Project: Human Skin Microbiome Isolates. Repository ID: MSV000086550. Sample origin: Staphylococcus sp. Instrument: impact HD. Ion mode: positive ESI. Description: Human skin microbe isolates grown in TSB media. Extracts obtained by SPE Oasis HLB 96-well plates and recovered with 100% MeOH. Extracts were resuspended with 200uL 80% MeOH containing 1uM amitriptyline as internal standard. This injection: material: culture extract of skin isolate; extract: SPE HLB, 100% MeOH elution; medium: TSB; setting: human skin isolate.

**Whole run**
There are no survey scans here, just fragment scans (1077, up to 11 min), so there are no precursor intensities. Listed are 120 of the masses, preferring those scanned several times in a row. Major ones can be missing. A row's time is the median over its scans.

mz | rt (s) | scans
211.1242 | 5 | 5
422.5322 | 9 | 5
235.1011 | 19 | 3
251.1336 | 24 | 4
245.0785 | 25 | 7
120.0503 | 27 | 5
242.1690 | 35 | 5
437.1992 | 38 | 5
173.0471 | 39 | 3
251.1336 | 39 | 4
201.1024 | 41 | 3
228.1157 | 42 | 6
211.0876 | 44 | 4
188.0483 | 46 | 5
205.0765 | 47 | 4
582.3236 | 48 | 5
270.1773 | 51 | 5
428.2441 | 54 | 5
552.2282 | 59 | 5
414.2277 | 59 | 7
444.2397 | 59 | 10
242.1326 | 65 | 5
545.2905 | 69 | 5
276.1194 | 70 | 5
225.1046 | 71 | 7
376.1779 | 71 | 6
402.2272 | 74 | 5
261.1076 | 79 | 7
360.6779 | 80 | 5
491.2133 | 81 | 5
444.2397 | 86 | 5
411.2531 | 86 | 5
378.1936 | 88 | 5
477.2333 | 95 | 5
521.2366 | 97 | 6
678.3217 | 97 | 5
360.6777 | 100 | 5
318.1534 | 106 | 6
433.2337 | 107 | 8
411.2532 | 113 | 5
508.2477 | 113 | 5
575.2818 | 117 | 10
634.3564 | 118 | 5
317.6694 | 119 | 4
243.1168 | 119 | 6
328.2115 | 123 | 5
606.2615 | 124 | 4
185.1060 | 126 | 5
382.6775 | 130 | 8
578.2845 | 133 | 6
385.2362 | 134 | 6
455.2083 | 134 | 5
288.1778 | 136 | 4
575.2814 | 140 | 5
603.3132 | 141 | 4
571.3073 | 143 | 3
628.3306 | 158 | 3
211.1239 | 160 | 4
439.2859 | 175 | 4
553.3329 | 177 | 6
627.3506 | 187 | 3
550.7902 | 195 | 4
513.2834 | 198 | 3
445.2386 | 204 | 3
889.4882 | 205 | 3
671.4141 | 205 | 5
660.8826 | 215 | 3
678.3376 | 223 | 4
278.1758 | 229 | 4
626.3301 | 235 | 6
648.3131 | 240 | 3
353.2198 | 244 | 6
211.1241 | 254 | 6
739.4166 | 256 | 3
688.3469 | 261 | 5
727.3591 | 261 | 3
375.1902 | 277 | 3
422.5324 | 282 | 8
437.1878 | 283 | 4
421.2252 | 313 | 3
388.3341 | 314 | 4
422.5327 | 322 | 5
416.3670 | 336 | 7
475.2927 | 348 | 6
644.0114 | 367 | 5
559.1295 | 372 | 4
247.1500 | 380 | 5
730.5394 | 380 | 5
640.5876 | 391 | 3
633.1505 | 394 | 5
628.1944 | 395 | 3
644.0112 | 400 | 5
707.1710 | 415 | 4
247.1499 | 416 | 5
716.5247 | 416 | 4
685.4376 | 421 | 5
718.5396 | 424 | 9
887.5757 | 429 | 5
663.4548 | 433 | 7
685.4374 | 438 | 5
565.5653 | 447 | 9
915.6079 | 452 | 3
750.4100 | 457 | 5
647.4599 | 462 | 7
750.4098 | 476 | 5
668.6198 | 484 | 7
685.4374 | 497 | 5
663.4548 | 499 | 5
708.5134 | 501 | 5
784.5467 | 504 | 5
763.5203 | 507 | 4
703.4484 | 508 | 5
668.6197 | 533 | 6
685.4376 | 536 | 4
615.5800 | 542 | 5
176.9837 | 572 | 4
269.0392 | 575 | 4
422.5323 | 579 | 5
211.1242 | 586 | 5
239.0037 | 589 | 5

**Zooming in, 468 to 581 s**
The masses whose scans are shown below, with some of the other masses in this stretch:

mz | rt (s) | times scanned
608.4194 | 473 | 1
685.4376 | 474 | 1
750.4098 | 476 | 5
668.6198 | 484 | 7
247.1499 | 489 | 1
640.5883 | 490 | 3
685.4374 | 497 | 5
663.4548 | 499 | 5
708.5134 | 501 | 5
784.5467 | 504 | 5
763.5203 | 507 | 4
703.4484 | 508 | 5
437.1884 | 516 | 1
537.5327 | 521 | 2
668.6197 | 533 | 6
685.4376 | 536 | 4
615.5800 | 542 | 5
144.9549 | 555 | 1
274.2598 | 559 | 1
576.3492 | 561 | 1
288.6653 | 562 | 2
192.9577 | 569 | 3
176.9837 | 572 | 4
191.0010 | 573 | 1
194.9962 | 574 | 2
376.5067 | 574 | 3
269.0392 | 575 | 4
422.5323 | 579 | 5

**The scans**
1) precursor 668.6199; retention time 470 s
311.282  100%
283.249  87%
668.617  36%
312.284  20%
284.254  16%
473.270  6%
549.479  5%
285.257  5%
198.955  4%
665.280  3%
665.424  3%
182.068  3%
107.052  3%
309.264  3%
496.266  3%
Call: Ion formula probably C41H82NO5+. This spectrum alone may not be enough to confirm it.

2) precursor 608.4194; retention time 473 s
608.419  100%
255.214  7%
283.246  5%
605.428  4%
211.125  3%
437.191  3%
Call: Ion formula probably C31H64NO6P2+. A better scan would help confirm this.

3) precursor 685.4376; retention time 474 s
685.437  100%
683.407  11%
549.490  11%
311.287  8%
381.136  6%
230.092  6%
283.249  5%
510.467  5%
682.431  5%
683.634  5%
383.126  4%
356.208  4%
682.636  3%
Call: Ion formula C42H63NaO4P+; adduct and structure open. Another ion of the same compound would help confirm this.

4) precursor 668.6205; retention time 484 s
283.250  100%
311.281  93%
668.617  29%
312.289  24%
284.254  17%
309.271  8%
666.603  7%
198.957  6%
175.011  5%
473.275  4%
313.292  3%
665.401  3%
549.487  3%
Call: Ion formula probably C41H82NO5+. This spectrum alone may not be enough to confirm it.
Annotated peaks:
m/z 312.289 C19H38NO2+
m/z 668.617 C41H82NO5+ precursor

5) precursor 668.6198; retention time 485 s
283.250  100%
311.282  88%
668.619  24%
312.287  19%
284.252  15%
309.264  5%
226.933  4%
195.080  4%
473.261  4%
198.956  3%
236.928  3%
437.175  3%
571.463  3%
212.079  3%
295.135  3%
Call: Ion formula probably C41H82NO5+. This spectrum alone may not be enough to confirm it.

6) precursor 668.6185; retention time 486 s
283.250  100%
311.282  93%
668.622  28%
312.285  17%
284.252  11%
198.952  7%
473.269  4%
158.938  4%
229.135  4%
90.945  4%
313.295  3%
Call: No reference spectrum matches. Formula candidates: C41H82NO5+, score 0.23.

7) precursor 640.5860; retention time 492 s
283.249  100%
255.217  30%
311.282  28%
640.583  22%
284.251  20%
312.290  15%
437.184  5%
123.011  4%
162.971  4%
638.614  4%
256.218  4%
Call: Ion formula probably C39H78NO5+.

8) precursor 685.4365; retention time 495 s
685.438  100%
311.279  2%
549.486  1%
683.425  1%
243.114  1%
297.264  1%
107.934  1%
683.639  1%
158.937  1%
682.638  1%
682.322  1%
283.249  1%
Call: Ion formula C42H63NaO4P+; adduct and structure open. Another ion of the same compound would help confirm this.

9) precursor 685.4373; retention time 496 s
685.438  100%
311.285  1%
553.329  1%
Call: Ion formula C42H63NaO4P+; adduct and structure open. Another ion of the same compound would help confirm this.

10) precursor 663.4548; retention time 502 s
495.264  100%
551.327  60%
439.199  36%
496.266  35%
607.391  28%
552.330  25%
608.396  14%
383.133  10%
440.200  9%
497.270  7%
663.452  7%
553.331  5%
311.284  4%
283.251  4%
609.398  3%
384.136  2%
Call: [M+H]+ of Tris(2,4-di-tert-butylphenyl)phosphate (C42H63O4P); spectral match. CC(C)(C)c1ccc(OP(=O)(Oc2ccc(C(C)(C)C)cc2C(C)(C)C)Oc2ccc(C(C)(C)C)cc2C(C)(C)C)c(C(C)(C)C)c1.
Annotated peaks:
m/z 551.327 C34H48O4P+
m/z 607.391 C38H56O4P+
m/z 663.452 C42H64O4P+ precursor

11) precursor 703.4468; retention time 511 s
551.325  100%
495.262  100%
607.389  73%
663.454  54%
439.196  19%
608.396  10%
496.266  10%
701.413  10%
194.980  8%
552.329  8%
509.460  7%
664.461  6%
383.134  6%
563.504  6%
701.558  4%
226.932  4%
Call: Ion formula probably C42H65NaO5P+.
Annotated peaks:
m/z 495.262 C28H41NaO4P+
m/z 551.325 C32H49NaO4P+
m/z 608.396 C36H58NaO4P+•
m/z 663.454 C42H64O4P+

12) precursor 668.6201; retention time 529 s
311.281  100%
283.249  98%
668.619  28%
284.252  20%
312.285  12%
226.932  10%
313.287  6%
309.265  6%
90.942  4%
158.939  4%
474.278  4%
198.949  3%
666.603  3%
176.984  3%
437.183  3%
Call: Ion formula probably C41H82NO5+. This spectrum alone may not be enough to confirm it.

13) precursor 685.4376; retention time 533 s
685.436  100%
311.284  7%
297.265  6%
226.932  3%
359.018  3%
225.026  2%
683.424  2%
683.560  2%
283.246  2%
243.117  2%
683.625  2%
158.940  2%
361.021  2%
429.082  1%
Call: Ion formula C42H63NaO4P+; adduct and structure open. Another ion of the same compound would help confirm this.

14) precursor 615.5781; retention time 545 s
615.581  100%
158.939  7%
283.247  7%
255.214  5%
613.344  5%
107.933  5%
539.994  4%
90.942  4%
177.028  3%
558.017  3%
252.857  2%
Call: Reads as inorganic or metal-containing ion. A better scan would help confirm this.

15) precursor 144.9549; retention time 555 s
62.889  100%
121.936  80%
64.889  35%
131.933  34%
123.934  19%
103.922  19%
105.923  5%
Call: Reads as inorganic or metal-containing ion.

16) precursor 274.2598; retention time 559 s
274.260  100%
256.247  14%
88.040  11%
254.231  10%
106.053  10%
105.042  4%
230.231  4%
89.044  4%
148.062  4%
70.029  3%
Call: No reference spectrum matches. Formula: undetermined. Fragments with one fitting formula: 70.029 C3H4NO+.

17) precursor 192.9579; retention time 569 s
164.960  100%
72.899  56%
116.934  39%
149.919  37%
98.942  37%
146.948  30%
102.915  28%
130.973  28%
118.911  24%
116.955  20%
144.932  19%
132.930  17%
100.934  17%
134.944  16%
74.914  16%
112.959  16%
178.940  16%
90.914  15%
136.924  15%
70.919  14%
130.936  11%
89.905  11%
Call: Reads as inorganic or metal-containing ion.

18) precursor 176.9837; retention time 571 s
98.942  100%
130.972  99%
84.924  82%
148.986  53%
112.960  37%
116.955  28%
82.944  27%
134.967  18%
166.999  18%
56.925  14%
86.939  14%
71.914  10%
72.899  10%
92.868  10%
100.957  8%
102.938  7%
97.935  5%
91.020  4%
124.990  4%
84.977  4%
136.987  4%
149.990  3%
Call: Reads as inorganic or metal-containing ion.

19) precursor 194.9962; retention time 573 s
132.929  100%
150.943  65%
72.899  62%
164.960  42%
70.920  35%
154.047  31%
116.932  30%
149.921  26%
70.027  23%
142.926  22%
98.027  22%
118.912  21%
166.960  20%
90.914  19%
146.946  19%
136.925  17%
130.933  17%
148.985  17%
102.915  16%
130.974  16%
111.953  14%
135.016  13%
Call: Reads as inorganic or metal-containing ion.

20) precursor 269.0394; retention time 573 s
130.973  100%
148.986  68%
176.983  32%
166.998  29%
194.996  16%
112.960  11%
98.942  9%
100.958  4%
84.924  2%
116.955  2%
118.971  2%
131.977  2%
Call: Reads as inorganic or metal-containing ion.

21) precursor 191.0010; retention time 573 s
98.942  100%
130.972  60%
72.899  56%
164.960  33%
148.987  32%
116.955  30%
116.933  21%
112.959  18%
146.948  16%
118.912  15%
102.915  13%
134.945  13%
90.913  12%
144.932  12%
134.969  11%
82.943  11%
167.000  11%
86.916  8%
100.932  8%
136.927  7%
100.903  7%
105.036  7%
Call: Reads as inorganic or metal-containing ion.

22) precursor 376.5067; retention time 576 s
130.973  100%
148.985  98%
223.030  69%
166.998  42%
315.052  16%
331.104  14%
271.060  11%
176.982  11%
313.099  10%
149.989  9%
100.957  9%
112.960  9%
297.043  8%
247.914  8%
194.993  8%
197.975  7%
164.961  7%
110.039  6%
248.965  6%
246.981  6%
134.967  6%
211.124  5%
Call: Reads as inorganic or metal-containing ion. A better scan would help confirm this.

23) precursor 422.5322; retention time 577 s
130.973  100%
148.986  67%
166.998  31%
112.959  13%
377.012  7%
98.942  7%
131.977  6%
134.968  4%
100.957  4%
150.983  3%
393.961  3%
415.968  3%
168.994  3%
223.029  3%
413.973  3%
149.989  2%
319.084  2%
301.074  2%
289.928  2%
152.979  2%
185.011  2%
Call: Reads as inorganic or metal-containing ion.

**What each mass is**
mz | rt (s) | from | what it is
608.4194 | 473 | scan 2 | tentatively C31H64NO6P2+
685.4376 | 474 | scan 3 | probably C42H63NaO4P+
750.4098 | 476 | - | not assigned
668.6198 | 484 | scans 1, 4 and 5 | tentatively C41H82NO5+
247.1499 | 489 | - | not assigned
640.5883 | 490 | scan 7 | tentatively C39H78NO5+
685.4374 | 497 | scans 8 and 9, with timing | probably [M+Na]+ of the molecule that gives 663.4548 (putatively Tris(2,4-di-tert-butylphenyl)phosphate), usually a lab contaminant
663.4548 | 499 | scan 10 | putatively Tris(2,4-di-tert-butylphenyl)phosphate, C42H63O4P [M+H]+, usually a lab contaminant
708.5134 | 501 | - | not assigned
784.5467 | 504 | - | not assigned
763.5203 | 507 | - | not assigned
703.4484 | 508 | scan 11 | tentatively C42H65NaO5P+
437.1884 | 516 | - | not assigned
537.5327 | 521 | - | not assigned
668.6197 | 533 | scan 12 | tentatively C41H82NO5+
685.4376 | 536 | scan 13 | probably C42H63NaO4P+
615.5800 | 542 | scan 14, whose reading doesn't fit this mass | not assigned
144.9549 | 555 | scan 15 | probably an inorganic or metal-containing ion
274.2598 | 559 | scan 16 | not assigned
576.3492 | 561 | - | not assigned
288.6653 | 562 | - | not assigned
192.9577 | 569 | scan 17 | probably an inorganic or metal-containing ion
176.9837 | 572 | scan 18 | probably an inorganic or metal-containing ion
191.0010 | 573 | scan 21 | probably an inorganic or metal-containing ion
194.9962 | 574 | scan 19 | probably an inorganic or metal-containing ion
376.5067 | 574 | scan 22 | probably an inorganic or metal-containing ion
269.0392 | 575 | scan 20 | probably an inorganic or metal-containing ion
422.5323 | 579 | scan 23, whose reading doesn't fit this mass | not assigned

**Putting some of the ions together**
- At 499 s, 2 masses probably come from one molecule, putatively Tris(2,4-di-tert-butylphenyl)phosphate (C42H63O4P), usually a lab contaminant: 663.4548 [M+H]+ and 685.4374 [M+Na]+.